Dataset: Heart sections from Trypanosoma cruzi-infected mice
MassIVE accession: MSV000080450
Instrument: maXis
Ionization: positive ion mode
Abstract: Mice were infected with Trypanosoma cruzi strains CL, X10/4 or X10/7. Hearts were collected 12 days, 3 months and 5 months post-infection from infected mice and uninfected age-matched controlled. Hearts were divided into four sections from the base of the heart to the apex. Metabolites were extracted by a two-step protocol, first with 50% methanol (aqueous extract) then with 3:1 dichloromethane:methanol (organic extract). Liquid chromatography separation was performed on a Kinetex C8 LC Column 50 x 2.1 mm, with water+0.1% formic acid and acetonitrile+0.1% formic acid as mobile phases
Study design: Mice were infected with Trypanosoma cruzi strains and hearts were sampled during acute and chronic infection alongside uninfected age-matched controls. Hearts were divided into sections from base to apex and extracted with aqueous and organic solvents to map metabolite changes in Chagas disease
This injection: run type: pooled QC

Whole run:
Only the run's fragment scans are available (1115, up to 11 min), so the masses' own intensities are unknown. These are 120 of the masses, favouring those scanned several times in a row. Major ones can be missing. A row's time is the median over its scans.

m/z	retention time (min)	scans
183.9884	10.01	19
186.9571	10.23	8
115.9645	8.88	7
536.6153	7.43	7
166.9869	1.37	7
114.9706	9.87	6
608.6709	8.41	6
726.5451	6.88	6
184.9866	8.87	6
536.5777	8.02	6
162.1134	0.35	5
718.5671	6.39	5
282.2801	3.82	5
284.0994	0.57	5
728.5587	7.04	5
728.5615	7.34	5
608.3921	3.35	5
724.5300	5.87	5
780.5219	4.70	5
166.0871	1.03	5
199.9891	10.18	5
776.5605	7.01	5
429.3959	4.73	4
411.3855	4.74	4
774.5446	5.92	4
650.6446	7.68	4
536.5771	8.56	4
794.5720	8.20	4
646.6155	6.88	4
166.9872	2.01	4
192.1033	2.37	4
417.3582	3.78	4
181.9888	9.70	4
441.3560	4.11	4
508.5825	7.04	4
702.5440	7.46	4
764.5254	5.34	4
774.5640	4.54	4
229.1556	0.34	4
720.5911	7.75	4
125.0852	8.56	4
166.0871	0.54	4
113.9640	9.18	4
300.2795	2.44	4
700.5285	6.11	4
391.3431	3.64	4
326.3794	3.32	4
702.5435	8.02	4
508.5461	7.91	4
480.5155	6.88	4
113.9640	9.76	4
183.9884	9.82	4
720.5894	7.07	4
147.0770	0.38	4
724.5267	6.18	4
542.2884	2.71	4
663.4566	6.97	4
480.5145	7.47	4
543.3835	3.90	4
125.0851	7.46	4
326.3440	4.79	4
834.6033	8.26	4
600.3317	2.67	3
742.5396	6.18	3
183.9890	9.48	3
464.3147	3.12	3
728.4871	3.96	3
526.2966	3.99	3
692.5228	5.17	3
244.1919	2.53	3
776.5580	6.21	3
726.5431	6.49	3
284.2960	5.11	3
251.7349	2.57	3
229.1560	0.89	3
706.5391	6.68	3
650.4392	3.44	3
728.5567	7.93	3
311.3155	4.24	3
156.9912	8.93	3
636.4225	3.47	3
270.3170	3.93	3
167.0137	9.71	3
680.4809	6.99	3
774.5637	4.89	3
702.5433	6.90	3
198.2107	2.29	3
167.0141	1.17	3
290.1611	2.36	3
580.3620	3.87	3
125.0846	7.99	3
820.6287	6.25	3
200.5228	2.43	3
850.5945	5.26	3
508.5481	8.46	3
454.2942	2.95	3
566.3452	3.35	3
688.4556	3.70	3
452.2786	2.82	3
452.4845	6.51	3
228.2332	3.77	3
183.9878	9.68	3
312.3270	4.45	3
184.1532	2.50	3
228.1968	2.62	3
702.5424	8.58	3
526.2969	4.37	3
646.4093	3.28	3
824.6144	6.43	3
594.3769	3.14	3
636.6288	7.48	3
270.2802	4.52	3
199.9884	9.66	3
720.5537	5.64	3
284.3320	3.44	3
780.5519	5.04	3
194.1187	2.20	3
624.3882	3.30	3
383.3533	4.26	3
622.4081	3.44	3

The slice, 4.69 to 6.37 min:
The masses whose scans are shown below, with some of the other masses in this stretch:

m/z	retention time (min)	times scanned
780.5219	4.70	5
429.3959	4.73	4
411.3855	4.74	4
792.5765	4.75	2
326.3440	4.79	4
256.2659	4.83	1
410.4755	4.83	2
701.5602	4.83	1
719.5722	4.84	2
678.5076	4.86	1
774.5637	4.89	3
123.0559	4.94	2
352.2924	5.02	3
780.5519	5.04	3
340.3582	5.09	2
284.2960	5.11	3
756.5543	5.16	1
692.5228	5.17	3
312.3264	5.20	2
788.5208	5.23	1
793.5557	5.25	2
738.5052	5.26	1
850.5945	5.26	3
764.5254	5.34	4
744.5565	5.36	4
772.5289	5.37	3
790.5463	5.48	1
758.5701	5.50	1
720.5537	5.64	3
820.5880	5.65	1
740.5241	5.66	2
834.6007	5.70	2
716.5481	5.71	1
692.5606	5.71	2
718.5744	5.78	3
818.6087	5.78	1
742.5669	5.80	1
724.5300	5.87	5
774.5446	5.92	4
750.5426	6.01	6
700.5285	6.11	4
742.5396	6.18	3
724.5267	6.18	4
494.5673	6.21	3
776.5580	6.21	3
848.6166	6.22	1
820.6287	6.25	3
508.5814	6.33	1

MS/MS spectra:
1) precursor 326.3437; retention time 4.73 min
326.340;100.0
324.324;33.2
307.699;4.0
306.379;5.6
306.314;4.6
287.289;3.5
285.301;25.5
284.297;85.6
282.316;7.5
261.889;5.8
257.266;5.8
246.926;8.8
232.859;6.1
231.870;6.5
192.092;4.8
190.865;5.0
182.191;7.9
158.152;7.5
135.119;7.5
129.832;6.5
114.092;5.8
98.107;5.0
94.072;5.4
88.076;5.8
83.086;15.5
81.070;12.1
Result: C21H44NO+; most likely C21H43NO as [M+H]+. No structure assigned. Confidence 0.75.
Ranked candidates for C21H43NO [M+H]+:
0.15 N-propyloctadecanamide, CCCCCCCCCCCCCCCCCC(=O)NCCC
0.85 something else
Peak assignments:
81.070 C6H9+
83.086 C6H11+
88.076 C4H10NO+
114.092 C6H12NO+
135.119 C10H15+
182.191 C12H24N+
282.316 C19H40N+ loss of C2H4O
284.297 C18H38NO+ loss of C3H6
326.340 C21H44NO+ (precursor)

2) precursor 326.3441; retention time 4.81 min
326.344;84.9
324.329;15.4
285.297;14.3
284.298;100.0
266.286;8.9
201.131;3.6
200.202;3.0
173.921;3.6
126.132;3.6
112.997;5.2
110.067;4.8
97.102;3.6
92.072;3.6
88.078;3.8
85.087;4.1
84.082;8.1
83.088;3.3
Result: Ion formula probably C21H44NO+. Confidence 0.69.
Ranked candidates for C21H43NO [M+H]+:
0.19 N-propyloctadecanamide, CCCCCCCCCCCCCCCCCC(=O)NCCC
0.81 something else
Peak assignments:
84.082 C5H10N+
266.286 C18H36N+ loss of C3H8O
284.298 C18H38NO+ loss of C3H6
326.344 C21H44NO+ (precursor)

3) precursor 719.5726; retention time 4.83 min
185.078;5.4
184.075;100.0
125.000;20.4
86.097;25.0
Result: C39H80N2O7P+; most likely C39H79N2O7P as [M+H]+. No structure assigned. Confidence 0.87.
Peak assignments:
86.097 C5H12N+

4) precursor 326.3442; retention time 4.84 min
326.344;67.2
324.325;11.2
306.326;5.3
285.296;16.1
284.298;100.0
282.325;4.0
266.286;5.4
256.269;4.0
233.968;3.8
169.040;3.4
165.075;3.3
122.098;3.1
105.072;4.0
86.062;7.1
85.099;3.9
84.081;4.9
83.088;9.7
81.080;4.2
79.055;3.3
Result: C21H44NO+; most likely C21H43NO as [M+H]+. No structure assigned. A better scan would help confirm this. Confidence 0.75.
Ranked candidates for C21H43NO [M+H]+:
0.12 N-propyloctadecanamide, CCCCCCCCCCCCCCCCCC(=O)NCCC
0.88 something else
Peak assignments:
84.081 C5H10N+
266.286 C18H36N+ loss of C3H8O
284.298 C18H38NO+ loss of C3H6
326.344 C21H44NO+ (precursor)

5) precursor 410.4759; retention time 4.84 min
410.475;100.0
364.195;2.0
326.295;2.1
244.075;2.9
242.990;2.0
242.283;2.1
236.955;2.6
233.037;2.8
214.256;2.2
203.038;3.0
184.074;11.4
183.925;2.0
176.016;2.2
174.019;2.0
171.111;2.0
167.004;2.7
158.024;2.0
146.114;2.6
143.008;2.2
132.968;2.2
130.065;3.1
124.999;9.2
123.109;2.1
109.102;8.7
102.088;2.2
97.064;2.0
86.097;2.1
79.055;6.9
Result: By mass alone: 109.102 C8H13+, 86.097 C5H12N+, 79.055 C6H7+. No confident formula. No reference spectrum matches.

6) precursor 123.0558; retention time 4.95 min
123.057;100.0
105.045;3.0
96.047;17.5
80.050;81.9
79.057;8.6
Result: Likely Nicotinamide, NC(=O)c1cccnc1 (C6H6N2O, [M+H]+). Confidence 0.88. Class: Pyridines and derivatives.
Ranked candidates for C6H6N2O [M+H]+:
0.88 Nicotinamide, NC(=O)c1cccnc1
0.05 Isonicotinamide, NC(=O)c1ccncc1
0.07 something else
Peak assignments:
80.050 C5H6N+ loss of HNCO
123.057 C6H7N2O+ (precursor)

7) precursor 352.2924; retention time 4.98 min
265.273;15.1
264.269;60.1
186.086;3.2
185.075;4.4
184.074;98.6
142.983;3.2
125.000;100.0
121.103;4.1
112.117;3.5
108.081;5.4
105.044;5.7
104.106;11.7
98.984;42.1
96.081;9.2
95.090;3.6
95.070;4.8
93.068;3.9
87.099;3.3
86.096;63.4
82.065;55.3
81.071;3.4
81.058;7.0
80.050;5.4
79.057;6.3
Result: By mass alone: 104.106 C5H14NO+, 86.096 C5H12N+, 80.050 C5H6N+. No confident formula. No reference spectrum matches.

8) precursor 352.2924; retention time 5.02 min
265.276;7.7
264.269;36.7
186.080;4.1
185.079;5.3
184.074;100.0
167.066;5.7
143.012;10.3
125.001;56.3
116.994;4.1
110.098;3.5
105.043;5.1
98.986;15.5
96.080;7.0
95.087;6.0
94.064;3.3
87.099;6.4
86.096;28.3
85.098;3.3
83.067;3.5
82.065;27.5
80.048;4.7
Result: By mass alone: 95.087 C7H11+, 86.096 C5H12N+. No confident formula. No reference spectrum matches.

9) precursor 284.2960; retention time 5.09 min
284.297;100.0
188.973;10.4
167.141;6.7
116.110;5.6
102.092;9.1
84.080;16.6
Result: C18H38NO+; most likely C18H37NO as [M+H]+. No structure assigned. Confidence 0.73.
Ranked candidates for C18H37NO [M+H]+:
0.14 4-dodecyl-2,6-dimethylmorpholine, CCCCCCCCCCCCN1CC(C)OC(C)C1
0.86 something else
Peak assignments:
84.080 C5H10N+
102.092 C5H12NO+
284.297 C18H38NO+ (precursor)

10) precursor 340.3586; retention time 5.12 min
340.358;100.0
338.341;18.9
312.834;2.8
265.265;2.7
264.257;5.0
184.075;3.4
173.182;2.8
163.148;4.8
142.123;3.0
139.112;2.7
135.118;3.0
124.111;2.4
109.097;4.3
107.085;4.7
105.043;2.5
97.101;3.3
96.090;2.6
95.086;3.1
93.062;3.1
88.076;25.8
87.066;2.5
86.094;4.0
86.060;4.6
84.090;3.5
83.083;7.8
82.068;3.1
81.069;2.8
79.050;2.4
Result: Ion formula probably C22H46NO+. A better scan would help confirm this.

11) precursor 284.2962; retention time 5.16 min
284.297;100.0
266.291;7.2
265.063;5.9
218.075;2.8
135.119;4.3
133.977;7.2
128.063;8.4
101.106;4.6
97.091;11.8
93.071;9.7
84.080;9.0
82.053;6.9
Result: Ion formula probably C18H38NO+. A better scan would help confirm this.

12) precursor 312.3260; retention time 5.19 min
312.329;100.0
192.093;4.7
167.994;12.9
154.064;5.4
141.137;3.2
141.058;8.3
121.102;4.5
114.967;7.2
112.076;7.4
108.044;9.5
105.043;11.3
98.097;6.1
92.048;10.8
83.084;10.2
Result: Ion formula probably C20H42NO+. A better scan would help confirm this.

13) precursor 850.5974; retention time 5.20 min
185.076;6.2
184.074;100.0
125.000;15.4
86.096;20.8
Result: A weak lead: PC 40:6;O, C48H84NO9P, [M+H]+. Confidence 0.68.
Peak assignments:
86.096 C5H12N+

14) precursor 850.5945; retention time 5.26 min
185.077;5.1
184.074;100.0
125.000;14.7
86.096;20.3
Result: C48H85NO9P+; most likely C48H84NO9P as [M+H]+. No structure assigned. Confidence 0.89. Class: Glycerophospholipids.
Peak assignments:
86.096 C5H12N+

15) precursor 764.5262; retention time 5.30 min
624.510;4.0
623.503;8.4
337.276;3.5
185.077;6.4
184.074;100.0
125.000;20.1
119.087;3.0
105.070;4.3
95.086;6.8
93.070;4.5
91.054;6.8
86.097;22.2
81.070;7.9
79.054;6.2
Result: Ion formula probably C43H75NO8P+. Confidence 0.76. Class: Glycerophospholipids.
Peak assignments:
79.054 C6H7+
81.070 C6H9+
86.097 C5H12N+
91.054 C7H7+
93.070 C7H9+
95.086 C7H11+
105.070 C8H9+
624.510 C37H71NO4P+

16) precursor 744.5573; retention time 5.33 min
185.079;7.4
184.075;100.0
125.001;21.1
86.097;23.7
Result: Ion formula probably C41H79NO8P+. A better scan would help confirm this. Confidence 0.71.
Peak assignments:
86.097 C5H12N+

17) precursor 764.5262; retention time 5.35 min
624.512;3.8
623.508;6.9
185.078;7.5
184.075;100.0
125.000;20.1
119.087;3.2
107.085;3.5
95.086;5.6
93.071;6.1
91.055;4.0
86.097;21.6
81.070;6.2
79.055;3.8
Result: Ion formula probably C43H75NO8P+. Confidence 0.76. Class: Glycerophospholipids.
Peak assignments:
81.070 C6H9+
86.097 C5H12N+
91.055 C7H7+
93.071 C7H9+
95.086 C7H11+
623.508 C41H67O4+

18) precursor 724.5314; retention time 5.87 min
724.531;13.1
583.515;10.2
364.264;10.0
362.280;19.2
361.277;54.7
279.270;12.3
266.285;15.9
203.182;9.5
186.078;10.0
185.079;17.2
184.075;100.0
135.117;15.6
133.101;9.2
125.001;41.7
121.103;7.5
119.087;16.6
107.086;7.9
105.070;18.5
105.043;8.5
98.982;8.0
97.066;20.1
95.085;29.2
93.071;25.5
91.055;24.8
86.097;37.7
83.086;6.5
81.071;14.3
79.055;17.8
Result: Ion formula probably C41H75NO7P+. Confidence 0.69.
Peak assignments:
79.055 C6H7+
81.071 C6H9+
83.086 C6H11+
86.097 C5H12N+
91.055 C7H7+
93.071 C7H9+
95.085 C7H11+
97.066 C6H9O+
98.982 H4O4P+
105.070 C8H9+
107.086 C8H11+
119.087 C9H11+
121.103 C9H13+
133.101 C10H13+
135.117 C10H15+
203.182 C15H23+
266.285 C18H36N+
279.270 C19H35O+
361.277 C23H37O3+
583.515 C39H67O3+
724.531 C41H75NO7P+ (precursor)

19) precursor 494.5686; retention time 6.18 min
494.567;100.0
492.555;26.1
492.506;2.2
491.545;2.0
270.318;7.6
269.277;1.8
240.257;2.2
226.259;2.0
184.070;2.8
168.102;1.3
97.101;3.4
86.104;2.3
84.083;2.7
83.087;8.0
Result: Ion formula probably C34H72N+. A better scan would help confirm this.

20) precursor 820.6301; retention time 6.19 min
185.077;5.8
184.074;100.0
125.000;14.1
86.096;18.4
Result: Ion formula probably C48H87NO7P+. A better scan would help confirm this. Confidence 0.79.
Peak assignments:
86.096 C5H12N+

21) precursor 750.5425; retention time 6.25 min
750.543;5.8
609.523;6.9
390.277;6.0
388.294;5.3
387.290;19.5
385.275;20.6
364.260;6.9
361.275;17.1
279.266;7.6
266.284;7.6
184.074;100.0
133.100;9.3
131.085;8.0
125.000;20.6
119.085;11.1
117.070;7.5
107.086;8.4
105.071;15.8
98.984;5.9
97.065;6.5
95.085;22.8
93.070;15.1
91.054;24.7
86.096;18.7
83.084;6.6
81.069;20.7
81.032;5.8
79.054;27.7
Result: Ion formula probably C43H77NO7P+. Confidence 0.87. Class: Glycerophospholipids.
Peak assignments:
79.054 C6H7+
81.069 C6H9+
83.084 C6H11+
86.096 C5H12N+
91.054 C7H7+
93.070 C7H9+
95.085 C7H11+
97.065 C6H9O+
98.984 H4O4P+
105.071 C8H9+
107.086 C8H11+
117.070 C9H9+
119.085 C9H11+
131.085 C10H11+
133.100 C10H13+
266.284 C18H36N+
279.266 C19H35O+
361.275 C23H37O3+
387.290 C25H39O3+
750.543 C43H77NO7P+ (precursor)

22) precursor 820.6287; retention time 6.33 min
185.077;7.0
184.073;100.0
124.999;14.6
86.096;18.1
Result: Ion formula probably C48H87NO7P+. A better scan would help confirm this. Confidence 0.75.
Peak assignments:
86.096 C5H12N+

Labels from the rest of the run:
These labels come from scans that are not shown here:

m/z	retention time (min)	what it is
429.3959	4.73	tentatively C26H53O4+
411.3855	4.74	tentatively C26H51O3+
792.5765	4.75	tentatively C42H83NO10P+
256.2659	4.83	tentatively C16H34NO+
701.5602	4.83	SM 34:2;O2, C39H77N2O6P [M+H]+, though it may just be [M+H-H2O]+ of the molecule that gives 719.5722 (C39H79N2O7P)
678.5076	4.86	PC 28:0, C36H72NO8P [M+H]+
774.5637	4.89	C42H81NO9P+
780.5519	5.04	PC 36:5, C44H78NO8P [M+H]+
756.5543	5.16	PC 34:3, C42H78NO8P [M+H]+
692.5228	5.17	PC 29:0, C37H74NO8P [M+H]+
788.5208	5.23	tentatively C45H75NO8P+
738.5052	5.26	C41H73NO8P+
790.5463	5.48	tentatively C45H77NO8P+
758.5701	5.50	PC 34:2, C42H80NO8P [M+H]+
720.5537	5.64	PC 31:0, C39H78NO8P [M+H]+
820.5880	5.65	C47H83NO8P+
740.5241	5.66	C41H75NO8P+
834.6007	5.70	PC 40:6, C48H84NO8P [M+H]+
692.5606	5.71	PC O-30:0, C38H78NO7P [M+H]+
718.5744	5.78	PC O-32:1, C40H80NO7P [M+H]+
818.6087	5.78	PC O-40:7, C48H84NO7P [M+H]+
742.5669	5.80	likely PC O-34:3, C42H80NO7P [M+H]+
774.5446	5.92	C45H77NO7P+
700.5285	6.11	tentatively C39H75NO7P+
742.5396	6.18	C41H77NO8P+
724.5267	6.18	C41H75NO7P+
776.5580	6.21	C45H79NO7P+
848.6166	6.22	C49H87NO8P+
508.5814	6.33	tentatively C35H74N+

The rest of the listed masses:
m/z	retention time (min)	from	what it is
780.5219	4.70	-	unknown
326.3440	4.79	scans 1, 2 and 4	probably C21H43NO [M+H]+
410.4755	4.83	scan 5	unknown
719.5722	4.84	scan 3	probably C39H79N2O7P [M+H]+
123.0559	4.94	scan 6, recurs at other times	likely Nicotinamide, C6H6N2O [M+H]+ (perhaps background, or a peak's tail)
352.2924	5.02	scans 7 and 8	unknown
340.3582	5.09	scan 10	tentatively C22H46NO+
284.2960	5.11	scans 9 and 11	probably C18H37NO [M+H]+
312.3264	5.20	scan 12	tentatively C20H42NO+
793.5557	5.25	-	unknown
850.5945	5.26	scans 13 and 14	tentatively PC 40:6;O, C48H84NO9P [M+H]+
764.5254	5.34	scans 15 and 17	tentatively C43H75NO8P+
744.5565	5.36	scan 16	tentatively C41H79NO8P+
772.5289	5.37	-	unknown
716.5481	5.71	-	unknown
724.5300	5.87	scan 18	tentatively C41H75NO7P+
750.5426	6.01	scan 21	tentatively C43H77NO7P+
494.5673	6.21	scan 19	tentatively C34H72N+
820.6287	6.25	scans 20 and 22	tentatively C48H87NO7P+